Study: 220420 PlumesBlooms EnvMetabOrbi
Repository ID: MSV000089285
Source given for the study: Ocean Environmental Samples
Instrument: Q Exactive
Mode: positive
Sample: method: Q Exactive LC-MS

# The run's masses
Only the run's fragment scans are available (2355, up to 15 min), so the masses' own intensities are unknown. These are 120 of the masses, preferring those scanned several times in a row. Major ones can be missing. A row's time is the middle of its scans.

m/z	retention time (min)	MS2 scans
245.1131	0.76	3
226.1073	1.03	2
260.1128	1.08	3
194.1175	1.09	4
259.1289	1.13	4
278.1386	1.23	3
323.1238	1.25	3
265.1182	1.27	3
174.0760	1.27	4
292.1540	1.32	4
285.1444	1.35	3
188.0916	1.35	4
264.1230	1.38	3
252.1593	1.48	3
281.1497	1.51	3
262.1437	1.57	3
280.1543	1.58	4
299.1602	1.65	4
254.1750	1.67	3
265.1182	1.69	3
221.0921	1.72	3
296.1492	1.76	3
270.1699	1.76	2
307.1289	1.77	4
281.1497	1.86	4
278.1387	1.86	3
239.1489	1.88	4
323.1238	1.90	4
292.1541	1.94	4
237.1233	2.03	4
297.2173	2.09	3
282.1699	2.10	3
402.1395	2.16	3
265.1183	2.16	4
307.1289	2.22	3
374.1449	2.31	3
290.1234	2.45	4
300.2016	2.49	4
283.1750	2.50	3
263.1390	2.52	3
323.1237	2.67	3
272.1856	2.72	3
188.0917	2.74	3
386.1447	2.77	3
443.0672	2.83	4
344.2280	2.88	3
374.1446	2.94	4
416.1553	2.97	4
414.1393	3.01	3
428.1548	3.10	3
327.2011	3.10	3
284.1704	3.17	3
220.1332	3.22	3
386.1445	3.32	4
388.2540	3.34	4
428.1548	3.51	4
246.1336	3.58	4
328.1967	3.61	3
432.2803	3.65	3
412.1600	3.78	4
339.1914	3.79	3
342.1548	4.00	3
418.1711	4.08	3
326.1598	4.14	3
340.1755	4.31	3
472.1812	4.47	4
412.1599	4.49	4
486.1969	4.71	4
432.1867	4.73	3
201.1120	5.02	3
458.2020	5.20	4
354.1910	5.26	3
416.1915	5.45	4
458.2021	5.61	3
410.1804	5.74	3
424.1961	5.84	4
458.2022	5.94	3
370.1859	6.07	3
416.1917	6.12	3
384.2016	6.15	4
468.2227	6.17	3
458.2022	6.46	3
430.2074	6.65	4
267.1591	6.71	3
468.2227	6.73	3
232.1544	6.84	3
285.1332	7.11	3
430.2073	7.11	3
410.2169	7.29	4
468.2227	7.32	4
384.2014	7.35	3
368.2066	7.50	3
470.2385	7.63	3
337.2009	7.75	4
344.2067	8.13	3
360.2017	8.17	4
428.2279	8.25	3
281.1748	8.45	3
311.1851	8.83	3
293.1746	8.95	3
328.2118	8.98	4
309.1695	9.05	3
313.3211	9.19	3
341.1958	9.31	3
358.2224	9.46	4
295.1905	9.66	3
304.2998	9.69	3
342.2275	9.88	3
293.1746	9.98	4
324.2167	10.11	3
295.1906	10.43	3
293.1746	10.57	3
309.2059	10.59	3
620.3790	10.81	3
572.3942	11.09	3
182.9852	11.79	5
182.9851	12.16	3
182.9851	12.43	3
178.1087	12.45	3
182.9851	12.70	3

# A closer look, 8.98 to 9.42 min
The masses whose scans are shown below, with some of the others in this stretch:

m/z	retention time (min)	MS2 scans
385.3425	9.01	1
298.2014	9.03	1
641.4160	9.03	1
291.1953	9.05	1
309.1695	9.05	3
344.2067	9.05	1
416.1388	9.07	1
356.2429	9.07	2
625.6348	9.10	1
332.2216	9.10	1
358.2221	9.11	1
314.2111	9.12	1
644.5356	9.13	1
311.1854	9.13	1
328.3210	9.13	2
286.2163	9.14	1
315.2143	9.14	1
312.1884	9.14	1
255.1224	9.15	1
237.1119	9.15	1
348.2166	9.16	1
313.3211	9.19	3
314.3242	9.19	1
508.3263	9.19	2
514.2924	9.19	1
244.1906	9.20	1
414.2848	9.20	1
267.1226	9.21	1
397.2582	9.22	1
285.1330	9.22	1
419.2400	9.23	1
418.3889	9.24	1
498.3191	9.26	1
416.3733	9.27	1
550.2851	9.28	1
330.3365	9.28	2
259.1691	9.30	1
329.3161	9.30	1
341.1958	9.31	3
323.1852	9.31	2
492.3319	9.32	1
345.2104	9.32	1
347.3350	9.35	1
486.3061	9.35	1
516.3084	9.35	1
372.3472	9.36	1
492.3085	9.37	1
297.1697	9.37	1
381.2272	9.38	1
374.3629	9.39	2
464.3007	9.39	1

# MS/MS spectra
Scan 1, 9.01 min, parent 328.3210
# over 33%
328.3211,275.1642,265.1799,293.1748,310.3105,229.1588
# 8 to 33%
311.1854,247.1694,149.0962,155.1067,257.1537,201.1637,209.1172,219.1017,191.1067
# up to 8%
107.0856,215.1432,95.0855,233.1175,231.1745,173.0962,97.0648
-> Tentative composition C20H42NO2+. Some main peaks are unassigned, so the spectrum may be mixed.

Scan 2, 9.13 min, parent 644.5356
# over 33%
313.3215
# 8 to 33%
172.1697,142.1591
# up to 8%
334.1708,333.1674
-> By mass alone: 172.1697 C10H22NO+, 142.1591 C9H20N+.

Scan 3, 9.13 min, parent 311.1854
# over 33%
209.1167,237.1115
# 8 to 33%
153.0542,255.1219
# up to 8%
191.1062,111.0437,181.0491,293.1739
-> Tentative composition C17H27O5+. (p = 0.83).
Peak assignments:
293.1739 = C17H25O4+
255.1219 = C13H19O5+
237.1115 = C13H17O4+
209.1167 = C12H17O3+
191.1062 = C12H15O2+
181.0491 = C9H9O4+
153.0542 = C8H9O3+
111.0437 = C6H7O2+

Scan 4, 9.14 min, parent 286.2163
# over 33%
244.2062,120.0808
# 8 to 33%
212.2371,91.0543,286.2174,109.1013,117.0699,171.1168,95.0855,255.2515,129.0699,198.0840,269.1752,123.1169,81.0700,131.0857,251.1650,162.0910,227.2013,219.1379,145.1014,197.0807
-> The ion is C19H28NO+. (p = 0.98).
Peak assignments:
286.2174 = precursor
244.2062 = C17H26N+
171.1168 = C13H15+
162.0910 = C10H12NO+
145.1014 = C11H13+
131.0857 = C10H11+
129.0699 = C10H9+
123.1169 = C9H15+
120.0808 = C8H10N+
117.0699 = C9H9+
109.1013 = C8H13+
95.0855 = C7H11+
91.0543 = C7H7+
81.0700 = C6H9+

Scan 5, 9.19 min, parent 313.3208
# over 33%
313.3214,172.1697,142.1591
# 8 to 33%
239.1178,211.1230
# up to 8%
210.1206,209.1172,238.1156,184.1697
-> Ion C19H41N2O+, likely [M+H]+ of C19H40N2O; structure open. This scan alone may not settle the call. (p = 0.82).
Peak assignments:
313.3214 = precursor
184.1697 = C11H22NO+
172.1697 = C10H22NO+
142.1591 = C9H20N+

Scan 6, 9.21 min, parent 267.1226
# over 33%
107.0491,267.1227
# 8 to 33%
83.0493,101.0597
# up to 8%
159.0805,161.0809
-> The ion is C14H19O5+. (p = 0.99).
Peak assignments:
267.1227 = precursor
161.0809 = C7H13O4+
159.0805 = C11H11O+
107.0491 = C7H7O+
101.0597 = C5H9O2+
83.0493 = C5H7O+

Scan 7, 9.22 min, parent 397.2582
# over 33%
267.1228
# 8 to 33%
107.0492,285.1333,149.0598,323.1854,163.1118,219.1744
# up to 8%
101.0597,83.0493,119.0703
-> The ion is C22H37O6+. (p = 0.99).
Peak assignments:
323.1854 = C18H27O5+
285.1333 = C14H21O6+
267.1228 = C14H19O5+
219.1744 = C15H23O+
163.1118 = C11H15O+
149.0598 = C9H9O2+
119.0703 = C5H11O3+
107.0492 = C7H7O+
101.0597 = C5H9O2+
83.0493 = C5H7O+

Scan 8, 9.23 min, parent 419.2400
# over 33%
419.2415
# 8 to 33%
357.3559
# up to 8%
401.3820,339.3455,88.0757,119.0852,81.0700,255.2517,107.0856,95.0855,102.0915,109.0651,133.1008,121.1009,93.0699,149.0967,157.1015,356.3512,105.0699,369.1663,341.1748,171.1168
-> The ion is C22H36NaO6+. Another ion of the same compound would help confirm this.

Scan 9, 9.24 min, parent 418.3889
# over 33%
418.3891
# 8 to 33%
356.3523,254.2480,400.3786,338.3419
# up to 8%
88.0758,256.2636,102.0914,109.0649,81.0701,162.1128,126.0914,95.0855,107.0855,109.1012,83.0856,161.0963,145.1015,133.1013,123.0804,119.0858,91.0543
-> Tentative composition C24H52NO4+. (p = 0.58).
Peak assignments:
418.3891 = precursor
400.3786 = C24H50NO3+
356.3523 = C22H46NO2+
338.3419 = C22H44NO+
256.2636 = C16H34NO+
162.1128 = C7H16NO3+
145.1015 = C11H13+
133.1013 = C10H13+
126.0914 = C7H12NO+
123.0804 = C8H11O+
119.0858 = C9H11+
109.1012 = C8H13+
109.0649 = C7H9O+
107.0855 = C8H11+
102.0914 = C5H12NO+
95.0855 = C7H11+
91.0543 = C7H7+
88.0758 = C4H10NO+
83.0856 = C6H11+
81.0701 = C6H9+

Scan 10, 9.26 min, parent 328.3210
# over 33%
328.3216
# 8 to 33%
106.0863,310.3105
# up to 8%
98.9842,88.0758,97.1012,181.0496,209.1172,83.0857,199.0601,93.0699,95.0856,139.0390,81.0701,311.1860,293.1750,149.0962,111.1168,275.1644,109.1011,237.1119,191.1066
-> Ion C20H42NO2+, likely [M+H]+ of C20H41NO2; structure open. (p = 0.81).
Peak assignments:
328.3216 = precursor
310.3105 = C20H40NO+
111.1168 = C8H15+
109.1011 = C8H13+
106.0863 = C4H12NO2+
97.1012 = C7H13+
95.0856 = C7H11+
93.0699 = C7H9+
88.0758 = C4H10NO+
83.0857 = C6H11+
81.0701 = C6H9+

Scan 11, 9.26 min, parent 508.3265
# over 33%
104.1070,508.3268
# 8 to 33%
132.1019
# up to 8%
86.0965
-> Likely CCC=CCC=CCC=CCC=CCC=CCC(=O)OCC(O)COC(OCC[N+](C)(C)C)C(=O)[O-] or a close isomer (C28H45NO7, [M+H]+). (p = 0.71).
Peak assignments:
508.3268 = precursor
132.1019 = C6H14NO2+
104.1070 = C5H14NO+
86.0965 = C5H12N+

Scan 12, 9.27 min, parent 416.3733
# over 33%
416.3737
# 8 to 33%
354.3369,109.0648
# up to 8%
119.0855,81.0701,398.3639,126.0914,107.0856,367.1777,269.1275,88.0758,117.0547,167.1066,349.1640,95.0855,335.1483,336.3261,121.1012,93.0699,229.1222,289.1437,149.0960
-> Tentative composition C24H50NO4+. (p = 0.85).
Peak assignments:
416.3737 = precursor
398.3639 = C24H48NO3+
354.3369 = C22H44NO2+
336.3261 = C22H42NO+
167.1066 = C10H15O2+
149.0960 = C10H13O+
126.0914 = C7H12NO+
121.1012 = C9H13+
119.0855 = C9H11+
117.0547 = C5H9O3+
109.0648 = C7H9O+
107.0856 = C8H11+
95.0855 = C7H11+
93.0699 = C7H9+
88.0758 = C4H10NO+
81.0701 = C6H9+

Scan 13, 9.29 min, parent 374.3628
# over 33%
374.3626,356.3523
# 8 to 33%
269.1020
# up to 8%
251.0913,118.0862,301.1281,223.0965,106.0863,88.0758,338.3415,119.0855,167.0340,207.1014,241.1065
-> Tentative composition C22H48NO3+. (p = 0.65).
Peak assignments:
374.3626 = precursor
356.3523 = C22H46NO2+
338.3415 = C22H44NO+
119.0855 = C9H11+
118.0862 = C5H12NO2+
106.0863 = C4H12NO2+
88.0758 = C4H10NO+

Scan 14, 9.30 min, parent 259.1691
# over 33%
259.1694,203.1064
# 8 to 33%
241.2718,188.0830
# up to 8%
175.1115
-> The ion is C17H23O2+. (p = 0.99).
Peak assignments:
259.1694 = precursor
203.1064 = C13H15O2+
188.0830 = C12H12O2+•
175.1115 = C12H15O+

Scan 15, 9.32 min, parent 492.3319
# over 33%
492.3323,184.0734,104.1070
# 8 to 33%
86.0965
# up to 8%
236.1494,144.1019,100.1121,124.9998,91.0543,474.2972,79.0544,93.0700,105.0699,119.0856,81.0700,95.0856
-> Fragments are those of a lyso-DGTS or lyso-DGTA betaine lipid. Mass fits LDGTS 18:5, C28H45NO6, as [M+H]+.
Peak assignments:
492.3323 = precursor
236.1494 = C10H22NO5+
144.1019 = C7H14NO2+
119.0856 = C9H11+
105.0699 = C8H9+
100.1121 = C6H14N+
95.0856 = C7H11+
93.0700 = C7H9+
91.0543 = C7H7+
81.0700 = C6H9+
79.0544 = C6H7+

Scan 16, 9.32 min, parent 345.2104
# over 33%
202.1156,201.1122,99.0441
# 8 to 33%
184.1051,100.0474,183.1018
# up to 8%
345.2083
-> The ion is C17H30NO6+. The selected precursor is its M+1 isotope peak.

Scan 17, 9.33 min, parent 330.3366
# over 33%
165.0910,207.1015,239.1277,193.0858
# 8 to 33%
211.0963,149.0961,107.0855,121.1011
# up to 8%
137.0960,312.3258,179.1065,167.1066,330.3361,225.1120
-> Tentative composition C20H44NO2+. Some main peaks are unassigned, so the spectrum may be mixed.

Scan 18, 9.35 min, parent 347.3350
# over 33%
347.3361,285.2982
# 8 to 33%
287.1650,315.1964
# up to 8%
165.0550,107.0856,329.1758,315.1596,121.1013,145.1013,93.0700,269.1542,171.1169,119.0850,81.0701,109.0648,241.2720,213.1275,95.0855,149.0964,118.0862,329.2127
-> By mass alone: 145.1013 C11H13+, 121.1013 C9H13+, 118.0862 C5H12NO2+, 109.0648 C7H9O+, 107.0856 C8H11+, 95.0855 C7H11+, 93.0700 C7H9+, 81.0701 C6H9+.

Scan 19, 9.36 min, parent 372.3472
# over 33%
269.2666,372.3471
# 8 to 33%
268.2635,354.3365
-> The ion is C22H46NO3+. Some main peaks are unassigned, so the spectrum may be mixed.

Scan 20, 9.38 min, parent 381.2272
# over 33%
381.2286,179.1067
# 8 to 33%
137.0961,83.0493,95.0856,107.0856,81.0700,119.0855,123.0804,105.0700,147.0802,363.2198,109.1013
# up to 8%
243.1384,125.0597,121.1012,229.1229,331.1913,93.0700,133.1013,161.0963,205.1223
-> Tentative composition C21H33O6+. (p = 0.80).
Peak assignments:
381.2286 = precursor
331.1913 = C20H27O4+
205.1223 = C13H17O2+
179.1067 = C11H15O2+
161.0963 = C11H13O+
147.0802 = C10H11O+
137.0961 = C9H13O+
133.1013 = C10H13+
125.0597 = C7H9O2+
123.0804 = C8H11O+
121.1012 = C9H13+
119.0855 = C9H11+
109.1013 = C8H13+
107.0856 = C8H11+
105.0700 = C8H9+
95.0856 = C7H11+
93.0700 = C7H9+
83.0493 = C5H7O+
81.0700 = C6H9+

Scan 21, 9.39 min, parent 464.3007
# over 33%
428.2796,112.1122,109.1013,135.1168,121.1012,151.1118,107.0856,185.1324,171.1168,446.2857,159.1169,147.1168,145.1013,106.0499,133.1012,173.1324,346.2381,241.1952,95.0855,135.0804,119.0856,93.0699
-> Ion C26H42NO6+, likely [M+H]+ of C26H41NO6; structure open. (p = 0.88).
Peak assignments:
428.2796 = C26H38NO4+
346.2381 = C21H32NO3+
241.1952 = C18H25+
185.1324 = C14H17+
173.1324 = C13H17+
171.1168 = C13H15+
159.1169 = C12H15+
151.1118 = C10H15O+
147.1168 = C11H15+
145.1013 = C11H13+
135.1168 = C10H15+
135.0804 = C9H11O+
133.1012 = C10H13+
121.1012 = C9H13+
119.0856 = C9H11+
112.1122 = C7H14N+
109.1013 = C8H13+
107.0856 = C8H11+
106.0499 = C3H8NO3+
95.0855 = C7H11+
93.0699 = C7H9+

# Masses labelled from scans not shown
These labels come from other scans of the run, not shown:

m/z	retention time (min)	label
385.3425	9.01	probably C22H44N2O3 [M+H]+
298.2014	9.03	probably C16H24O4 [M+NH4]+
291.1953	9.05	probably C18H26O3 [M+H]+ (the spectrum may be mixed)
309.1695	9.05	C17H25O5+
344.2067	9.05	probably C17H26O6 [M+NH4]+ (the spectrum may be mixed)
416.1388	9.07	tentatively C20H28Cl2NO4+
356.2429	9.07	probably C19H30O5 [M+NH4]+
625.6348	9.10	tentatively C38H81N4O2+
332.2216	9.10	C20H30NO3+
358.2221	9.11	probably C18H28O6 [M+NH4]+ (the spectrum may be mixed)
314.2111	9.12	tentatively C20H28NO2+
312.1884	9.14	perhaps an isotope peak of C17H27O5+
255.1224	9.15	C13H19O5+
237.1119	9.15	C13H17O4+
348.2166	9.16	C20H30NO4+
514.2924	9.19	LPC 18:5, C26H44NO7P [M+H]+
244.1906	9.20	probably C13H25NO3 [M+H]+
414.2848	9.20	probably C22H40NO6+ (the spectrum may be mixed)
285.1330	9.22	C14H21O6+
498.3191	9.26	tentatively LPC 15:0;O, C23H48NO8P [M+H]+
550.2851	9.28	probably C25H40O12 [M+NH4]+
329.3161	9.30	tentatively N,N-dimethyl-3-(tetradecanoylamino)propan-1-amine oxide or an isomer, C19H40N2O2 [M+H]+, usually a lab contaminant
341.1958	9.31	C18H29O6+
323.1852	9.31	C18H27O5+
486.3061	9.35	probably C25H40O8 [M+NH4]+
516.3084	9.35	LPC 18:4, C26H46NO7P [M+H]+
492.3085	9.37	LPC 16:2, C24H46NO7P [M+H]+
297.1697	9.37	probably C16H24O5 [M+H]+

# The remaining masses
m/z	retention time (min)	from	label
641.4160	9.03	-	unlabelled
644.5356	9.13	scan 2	unlabelled
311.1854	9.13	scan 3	tentatively C17H27O5+
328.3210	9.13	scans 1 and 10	probably C20H41NO2 [M+H]+
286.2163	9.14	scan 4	C19H28NO+
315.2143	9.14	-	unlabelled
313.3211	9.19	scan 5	probably C19H40N2O [M+H]+
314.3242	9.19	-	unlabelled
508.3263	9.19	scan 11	likely CCC=CCC=CCC=CCC=CCC=CCC(=O)OCC(O)COC(OCC[N+](C)(C)C)C(=O)[O-] or an isomer, C28H45NO7 [M+H]+
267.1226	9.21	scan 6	C14H19O5+
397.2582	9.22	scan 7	C22H37O6+
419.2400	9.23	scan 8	probably C22H36NaO6+
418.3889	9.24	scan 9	tentatively C24H52NO4+
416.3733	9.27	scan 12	tentatively C24H50NO4+
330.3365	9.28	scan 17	tentatively C20H44NO2+ (the spectrum may be mixed)
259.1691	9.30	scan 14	C17H23O2+
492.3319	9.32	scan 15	LDGTS 18:5, C28H45NO6 [M+H]+
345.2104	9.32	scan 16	perhaps an isotope peak of C17H30NO6+
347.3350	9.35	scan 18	unlabelled
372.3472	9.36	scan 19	probably C22H46NO3+ (the spectrum may be mixed)
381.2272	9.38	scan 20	tentatively C21H33O6+
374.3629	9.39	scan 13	tentatively C22H48NO3+
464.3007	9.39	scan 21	probably C26H41NO6 [M+H]+